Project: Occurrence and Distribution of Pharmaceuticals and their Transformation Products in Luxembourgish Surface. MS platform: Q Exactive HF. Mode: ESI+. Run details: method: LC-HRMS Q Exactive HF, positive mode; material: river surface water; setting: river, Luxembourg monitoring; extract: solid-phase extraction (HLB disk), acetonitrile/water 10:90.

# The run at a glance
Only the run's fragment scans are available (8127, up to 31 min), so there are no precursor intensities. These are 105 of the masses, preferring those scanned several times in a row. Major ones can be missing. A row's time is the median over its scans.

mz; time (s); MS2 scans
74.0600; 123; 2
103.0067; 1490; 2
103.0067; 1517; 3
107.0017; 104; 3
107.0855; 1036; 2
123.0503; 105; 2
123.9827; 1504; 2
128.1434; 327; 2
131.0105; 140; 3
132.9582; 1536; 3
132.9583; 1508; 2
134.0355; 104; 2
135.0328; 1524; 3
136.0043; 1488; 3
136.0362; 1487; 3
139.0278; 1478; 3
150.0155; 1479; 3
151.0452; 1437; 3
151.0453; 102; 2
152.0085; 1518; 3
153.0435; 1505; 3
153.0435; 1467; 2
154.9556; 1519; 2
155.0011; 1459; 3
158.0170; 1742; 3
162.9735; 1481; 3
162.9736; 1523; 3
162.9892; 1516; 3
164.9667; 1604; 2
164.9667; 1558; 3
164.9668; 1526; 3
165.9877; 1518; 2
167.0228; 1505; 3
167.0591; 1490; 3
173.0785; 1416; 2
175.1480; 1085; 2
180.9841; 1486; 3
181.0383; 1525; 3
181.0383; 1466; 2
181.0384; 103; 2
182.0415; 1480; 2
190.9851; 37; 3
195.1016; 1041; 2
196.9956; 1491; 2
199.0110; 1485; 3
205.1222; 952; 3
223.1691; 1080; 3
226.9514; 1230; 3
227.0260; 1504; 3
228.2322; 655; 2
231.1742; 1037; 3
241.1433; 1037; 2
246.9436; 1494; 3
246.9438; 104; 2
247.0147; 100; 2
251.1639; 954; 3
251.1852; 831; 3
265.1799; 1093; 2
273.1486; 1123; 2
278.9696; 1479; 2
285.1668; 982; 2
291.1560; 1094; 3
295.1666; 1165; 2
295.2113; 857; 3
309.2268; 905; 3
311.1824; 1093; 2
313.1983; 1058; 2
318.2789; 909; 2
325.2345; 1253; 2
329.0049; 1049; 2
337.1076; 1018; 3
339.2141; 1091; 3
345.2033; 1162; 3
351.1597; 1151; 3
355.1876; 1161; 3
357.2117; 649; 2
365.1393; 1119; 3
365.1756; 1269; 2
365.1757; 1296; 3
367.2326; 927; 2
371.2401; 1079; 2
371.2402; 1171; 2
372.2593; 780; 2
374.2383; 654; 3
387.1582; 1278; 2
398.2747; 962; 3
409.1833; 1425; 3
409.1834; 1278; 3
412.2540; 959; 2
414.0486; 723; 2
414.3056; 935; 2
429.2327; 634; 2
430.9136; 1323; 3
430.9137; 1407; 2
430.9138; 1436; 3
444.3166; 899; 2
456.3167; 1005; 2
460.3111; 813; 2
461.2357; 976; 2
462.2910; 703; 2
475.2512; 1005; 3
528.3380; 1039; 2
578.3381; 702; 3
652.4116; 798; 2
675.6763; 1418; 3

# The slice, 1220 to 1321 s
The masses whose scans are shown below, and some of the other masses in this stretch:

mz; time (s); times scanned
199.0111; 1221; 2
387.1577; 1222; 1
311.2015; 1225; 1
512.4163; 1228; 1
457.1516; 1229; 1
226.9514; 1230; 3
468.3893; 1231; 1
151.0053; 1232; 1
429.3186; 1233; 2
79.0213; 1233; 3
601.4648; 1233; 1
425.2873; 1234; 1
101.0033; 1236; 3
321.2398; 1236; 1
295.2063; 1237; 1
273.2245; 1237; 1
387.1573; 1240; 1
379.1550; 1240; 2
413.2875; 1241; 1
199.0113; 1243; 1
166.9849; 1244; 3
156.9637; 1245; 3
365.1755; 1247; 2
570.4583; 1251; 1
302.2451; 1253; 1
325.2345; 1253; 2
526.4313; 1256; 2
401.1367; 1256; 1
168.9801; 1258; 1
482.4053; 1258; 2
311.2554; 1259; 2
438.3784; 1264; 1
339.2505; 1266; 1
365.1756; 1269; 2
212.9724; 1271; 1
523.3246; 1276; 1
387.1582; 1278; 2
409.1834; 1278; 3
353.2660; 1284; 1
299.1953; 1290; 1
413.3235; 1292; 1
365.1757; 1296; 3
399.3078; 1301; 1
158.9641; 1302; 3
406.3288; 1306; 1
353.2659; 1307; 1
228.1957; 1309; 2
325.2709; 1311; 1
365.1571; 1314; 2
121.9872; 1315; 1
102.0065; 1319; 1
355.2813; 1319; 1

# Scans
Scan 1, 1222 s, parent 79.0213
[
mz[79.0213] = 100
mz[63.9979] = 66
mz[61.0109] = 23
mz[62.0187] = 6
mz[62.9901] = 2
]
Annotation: [M+H]+ of C2H6OS: Dimethyl sulfoxide, C[S+](C)[O-].
Structure candidates for C2H6OS [M+H]+, most likely first: Dimethyl sulfoxide, C[S+](C)[O-]: 0.90; none of these: 0.10
Peak assignments: 79.0213: precursor; 61.0109: C2H5S+ (H2O lost)

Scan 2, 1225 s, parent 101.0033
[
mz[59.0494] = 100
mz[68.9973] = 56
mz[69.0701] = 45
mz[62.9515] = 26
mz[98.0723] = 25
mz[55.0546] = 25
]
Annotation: Ion formula C2H6NaOS+; adduct and structure open. Another ion of the same compound would help confirm this.

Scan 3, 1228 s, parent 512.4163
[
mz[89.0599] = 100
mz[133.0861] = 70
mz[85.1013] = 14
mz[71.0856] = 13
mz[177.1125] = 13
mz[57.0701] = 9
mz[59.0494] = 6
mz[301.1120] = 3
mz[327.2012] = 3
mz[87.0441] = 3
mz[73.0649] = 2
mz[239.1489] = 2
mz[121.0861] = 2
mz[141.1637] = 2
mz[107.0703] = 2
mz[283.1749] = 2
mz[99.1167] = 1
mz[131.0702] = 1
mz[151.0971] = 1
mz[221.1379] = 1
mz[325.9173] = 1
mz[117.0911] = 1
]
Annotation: Tentatively Dodecylheptaglycol, CCCCCCCCCCCCOCCOCCOCCOCCOCCOCCOCCO or a related isomer (C26H54O8, [M+NH4]+).
Peak assignments: 177.1125: C8H17O4+; 133.0861: C6H13O3+; 89.0599: C4H9O2+; 85.1013: C6H13+; 71.0856: C5H11+; 59.0494: C3H7O+; 57.0701: C4H9+

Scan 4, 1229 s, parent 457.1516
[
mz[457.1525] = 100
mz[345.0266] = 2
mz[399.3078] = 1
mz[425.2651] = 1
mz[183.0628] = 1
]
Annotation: Tentative composition C20H26N4NaO5S+.
Peak assignments: 457.1525: precursor; 345.0266: C12H10N4NaO5S+; 183.0628: C7H12NaO4+

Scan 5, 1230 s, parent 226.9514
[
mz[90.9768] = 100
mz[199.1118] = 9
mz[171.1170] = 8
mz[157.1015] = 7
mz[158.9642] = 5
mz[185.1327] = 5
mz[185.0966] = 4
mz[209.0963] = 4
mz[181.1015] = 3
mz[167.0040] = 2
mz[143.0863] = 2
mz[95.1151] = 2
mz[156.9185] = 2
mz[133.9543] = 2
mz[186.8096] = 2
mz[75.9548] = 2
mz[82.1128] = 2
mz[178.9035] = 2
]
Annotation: Reads as salt cluster ion.

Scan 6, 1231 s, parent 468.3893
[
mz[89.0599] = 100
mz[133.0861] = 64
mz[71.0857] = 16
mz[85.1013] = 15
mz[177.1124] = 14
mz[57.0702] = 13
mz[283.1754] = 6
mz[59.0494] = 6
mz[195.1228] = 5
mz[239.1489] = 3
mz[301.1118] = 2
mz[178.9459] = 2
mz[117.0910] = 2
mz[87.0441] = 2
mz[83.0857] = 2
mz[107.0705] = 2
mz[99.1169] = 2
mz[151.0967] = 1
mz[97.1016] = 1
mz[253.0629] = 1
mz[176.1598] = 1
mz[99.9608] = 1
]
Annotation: Tentatively Hexaethylene glycol monododecyl ether, CCCCCCCCCCCCOCCOCCOCCOCCOCCOCCO or a related isomer (C24H50O7, [M+NH4]+).
Peak assignments: 283.1754: C12H27O7+; 195.1228: C8H19O5+; 85.1013: C6H13+; 71.0857: C5H11+; 59.0494: C3H7O+; 57.0702: C4H9+

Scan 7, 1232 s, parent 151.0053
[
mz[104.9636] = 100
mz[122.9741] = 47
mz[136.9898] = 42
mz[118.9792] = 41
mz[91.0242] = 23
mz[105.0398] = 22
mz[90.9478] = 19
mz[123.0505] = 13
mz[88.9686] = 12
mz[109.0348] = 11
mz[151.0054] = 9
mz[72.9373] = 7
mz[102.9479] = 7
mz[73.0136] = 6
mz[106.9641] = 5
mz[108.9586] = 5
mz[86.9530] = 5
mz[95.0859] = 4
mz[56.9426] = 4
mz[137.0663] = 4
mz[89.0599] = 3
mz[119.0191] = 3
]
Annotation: Probably not a sample metabolite as such: iron adduct ion, FeC3H11O3+.

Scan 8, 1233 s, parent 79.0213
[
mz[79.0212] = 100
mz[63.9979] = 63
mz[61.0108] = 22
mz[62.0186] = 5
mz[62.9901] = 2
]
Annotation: [M+H]+ of C2H6OS: Dimethyl sulfoxide, C[S+](C)[O-].
Structure candidates for C2H6OS [M+H]+, most likely first: Dimethyl sulfoxide, C[S+](C)[O-]: 0.90; none of these: 0.10
Peak assignments: 79.0212: precursor; 61.0108: C2H5S+ (H2O lost)

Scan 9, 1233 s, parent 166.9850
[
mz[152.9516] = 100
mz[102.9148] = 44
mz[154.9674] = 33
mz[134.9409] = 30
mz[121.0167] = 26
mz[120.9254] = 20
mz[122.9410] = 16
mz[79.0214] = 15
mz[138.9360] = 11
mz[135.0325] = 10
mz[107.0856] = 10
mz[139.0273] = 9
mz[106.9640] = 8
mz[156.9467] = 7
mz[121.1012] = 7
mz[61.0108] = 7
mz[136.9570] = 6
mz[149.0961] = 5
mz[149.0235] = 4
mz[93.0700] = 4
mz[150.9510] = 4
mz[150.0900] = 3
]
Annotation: Reads as inorganic or metal-containing ion.

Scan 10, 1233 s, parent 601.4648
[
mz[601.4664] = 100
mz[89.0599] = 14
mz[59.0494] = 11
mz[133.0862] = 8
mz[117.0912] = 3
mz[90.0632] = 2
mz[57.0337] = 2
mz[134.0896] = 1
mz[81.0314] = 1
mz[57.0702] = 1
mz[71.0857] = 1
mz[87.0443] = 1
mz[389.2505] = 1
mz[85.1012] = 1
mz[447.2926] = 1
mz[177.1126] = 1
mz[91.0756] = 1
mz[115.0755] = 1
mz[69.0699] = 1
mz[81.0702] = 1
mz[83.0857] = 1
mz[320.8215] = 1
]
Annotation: Small ions: 133.0862 C6H13O3+, 117.0912 C6H13O2+, 89.0599 C4H9O2+, 87.0443 C4H7O2+, 85.1012 C6H13+, 71.0857 C5H11+, 59.0494 C3H7O+, 57.0702 C4H9+, 57.0337 C3H5O+.

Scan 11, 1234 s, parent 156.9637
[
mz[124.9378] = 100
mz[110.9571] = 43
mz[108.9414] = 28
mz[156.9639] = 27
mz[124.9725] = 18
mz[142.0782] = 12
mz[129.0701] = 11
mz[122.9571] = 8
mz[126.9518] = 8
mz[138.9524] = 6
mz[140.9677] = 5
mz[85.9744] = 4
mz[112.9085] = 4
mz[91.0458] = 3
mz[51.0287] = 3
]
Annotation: Reads as inorganic or metal-containing ion.

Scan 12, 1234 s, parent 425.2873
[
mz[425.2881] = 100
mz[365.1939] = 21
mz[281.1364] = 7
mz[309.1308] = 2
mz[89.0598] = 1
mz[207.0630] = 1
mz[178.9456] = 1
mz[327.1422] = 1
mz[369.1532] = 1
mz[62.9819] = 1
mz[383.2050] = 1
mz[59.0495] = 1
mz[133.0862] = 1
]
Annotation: Tentative composition C22H42NaO6+. Another ion of the same compound would help confirm this.

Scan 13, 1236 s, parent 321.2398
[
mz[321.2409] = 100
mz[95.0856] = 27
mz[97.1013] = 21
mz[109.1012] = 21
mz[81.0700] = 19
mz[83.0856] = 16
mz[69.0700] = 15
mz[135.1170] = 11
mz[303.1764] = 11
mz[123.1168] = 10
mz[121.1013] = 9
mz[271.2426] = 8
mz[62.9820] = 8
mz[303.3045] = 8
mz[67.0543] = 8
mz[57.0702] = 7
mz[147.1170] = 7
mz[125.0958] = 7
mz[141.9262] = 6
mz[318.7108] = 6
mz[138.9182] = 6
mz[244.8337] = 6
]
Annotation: Tentative composition C18H34NaO3+.
Peak assignments: 321.2409: precursor; 147.1170: C11H15+; 135.1170: C10H15+; 125.0958: C8H13O+; 123.1168: C9H15+; 121.1013: C9H13+; 109.1012: C8H13+; 97.1013: C7H13+; 95.0856: C7H11+; 83.0856: C6H11+; 81.0700: C6H9+; 69.0700: C5H9+; 67.0543: C5H7+; 57.0702: C4H9+

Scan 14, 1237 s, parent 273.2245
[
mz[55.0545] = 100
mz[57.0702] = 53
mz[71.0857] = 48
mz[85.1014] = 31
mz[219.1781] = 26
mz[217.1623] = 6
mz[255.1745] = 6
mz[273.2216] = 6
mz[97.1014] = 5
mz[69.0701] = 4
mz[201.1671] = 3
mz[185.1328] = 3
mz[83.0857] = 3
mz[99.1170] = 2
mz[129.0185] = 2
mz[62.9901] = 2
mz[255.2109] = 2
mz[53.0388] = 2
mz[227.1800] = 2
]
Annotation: Ion C16H33OS+, likely [M+H]+ of C16H32OS; structure open.
Peak assignments: 219.1781: C12H27OS+ (C4H6 lost); 217.1623: C12H25OS+ (C4H8 lost); 97.1014: C7H13+; 85.1014: C6H13+; 71.0857: C5H11+; 69.0701: C5H9+; 57.0702: C4H9+; 55.0545: C4H7+

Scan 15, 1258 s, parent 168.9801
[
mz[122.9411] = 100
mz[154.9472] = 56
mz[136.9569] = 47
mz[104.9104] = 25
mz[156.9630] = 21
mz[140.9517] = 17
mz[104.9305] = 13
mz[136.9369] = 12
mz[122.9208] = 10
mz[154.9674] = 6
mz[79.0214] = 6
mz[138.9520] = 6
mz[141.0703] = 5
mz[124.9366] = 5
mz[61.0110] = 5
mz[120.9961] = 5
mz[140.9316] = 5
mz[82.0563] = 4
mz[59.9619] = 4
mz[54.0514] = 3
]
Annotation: Reads as inorganic or metal-containing ion.

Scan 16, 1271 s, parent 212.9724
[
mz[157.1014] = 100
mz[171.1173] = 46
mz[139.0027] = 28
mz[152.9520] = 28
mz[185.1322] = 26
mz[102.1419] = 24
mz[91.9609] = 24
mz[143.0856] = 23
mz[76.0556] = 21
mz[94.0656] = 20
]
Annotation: Precursor loses C2H4O2 to 152.9520.

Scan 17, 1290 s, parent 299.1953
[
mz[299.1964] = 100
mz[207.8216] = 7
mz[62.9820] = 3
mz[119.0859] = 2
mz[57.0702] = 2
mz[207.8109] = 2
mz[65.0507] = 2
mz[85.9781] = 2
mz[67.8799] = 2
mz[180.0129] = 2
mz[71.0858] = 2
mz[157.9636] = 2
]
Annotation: Small ions: 119.0859 C9H11+, 71.0858 C5H11+, 57.0702 C4H9+.

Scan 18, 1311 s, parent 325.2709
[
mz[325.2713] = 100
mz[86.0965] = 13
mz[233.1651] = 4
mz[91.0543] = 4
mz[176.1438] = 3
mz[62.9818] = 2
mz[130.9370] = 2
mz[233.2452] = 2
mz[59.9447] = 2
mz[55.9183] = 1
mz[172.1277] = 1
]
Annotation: Small ions: 91.0543 C7H7+, 86.0965 C5H12N+.

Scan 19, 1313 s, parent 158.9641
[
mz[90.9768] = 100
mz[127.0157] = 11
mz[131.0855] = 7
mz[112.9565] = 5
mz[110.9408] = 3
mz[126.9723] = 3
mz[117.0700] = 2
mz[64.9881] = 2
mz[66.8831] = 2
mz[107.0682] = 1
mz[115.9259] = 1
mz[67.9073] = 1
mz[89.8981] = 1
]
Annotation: Reads as salt cluster ion.

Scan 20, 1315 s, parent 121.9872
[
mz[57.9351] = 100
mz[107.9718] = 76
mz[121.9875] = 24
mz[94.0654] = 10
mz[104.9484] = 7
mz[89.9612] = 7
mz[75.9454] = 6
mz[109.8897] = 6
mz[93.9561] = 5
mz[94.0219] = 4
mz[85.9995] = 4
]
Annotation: Reads as inorganic or metal-containing ion.

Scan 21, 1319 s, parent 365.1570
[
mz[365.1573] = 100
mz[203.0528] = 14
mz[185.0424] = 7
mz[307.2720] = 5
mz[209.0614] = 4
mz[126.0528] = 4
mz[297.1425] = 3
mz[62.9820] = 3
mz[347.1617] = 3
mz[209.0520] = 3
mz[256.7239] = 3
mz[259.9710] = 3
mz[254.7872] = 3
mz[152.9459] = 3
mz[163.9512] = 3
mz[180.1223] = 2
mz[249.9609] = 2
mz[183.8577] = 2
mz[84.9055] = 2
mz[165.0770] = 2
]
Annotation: Tentative composition C17H26NaO7+.

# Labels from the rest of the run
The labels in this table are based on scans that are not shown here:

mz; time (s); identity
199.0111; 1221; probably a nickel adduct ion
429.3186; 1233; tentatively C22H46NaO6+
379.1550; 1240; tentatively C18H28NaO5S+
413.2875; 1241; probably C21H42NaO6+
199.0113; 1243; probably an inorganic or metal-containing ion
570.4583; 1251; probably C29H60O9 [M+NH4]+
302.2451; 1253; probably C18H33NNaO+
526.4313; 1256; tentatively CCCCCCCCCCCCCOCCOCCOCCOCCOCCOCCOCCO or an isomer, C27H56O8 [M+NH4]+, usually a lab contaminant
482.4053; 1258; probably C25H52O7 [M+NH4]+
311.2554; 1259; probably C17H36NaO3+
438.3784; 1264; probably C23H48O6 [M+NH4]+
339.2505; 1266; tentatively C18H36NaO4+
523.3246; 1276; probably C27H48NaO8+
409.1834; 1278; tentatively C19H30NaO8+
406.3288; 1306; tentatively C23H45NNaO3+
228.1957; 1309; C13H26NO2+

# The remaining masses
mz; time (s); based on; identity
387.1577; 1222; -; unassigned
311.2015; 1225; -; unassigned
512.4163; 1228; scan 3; tentatively Dodecylheptaglycol or an isomer, C26H54O8 [M+NH4]+, usually a lab contaminant
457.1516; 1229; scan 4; tentatively C20H26N4NaO5S+
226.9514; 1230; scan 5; probably a salt cluster ion
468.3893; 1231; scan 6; tentatively Hexaethylene glycol monododecyl ether or an isomer, C24H50O7 [M+NH4]+, usually a lab contaminant
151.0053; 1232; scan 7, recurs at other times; probably an iron adduct ion (perhaps background, or a peak's tail)
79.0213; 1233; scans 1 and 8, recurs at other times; Dimethyl sulfoxide, C2H6OS [M+H]+, usually a lab contaminant (perhaps background, or a peak's tail)
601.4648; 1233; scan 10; unassigned
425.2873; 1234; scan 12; tentatively C22H42NaO6+
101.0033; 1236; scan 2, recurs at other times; probably C2H6NaOS+ (perhaps background, or a peak's tail)
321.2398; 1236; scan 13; tentatively C18H34NaO3+
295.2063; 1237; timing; probably [M+Na]+ of the molecule that gives 273.2245 (C16H32OS)
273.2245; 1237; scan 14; probably C16H32OS [M+H]+
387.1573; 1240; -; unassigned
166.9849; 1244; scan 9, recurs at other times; probably an inorganic or metal-containing ion (perhaps background, or a peak's tail)
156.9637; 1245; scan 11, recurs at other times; probably an inorganic or metal-containing ion (perhaps background, or a peak's tail)
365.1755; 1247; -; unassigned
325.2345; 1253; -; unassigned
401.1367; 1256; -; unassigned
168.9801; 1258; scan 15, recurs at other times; probably an inorganic or metal-containing ion (perhaps background, or a peak's tail)
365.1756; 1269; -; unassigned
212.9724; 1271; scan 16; unassigned
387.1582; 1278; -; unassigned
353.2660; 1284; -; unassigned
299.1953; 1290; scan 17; unassigned
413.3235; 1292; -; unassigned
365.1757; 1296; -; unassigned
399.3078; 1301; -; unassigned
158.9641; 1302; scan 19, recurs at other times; probably a salt cluster ion (perhaps background, or a peak's tail)
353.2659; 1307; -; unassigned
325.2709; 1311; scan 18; unassigned
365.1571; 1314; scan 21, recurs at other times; tentatively C17H26NaO7+ (perhaps background, or a peak's tail)
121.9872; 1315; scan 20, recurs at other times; probably an inorganic or metal-containing ion (perhaps background, or a peak's tail)
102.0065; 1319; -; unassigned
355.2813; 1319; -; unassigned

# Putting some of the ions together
- At 1237 s, 2 masses probably come from one molecule, C16H32OS: 273.2245 [M+H]+ and 295.2063 [M+Na]+.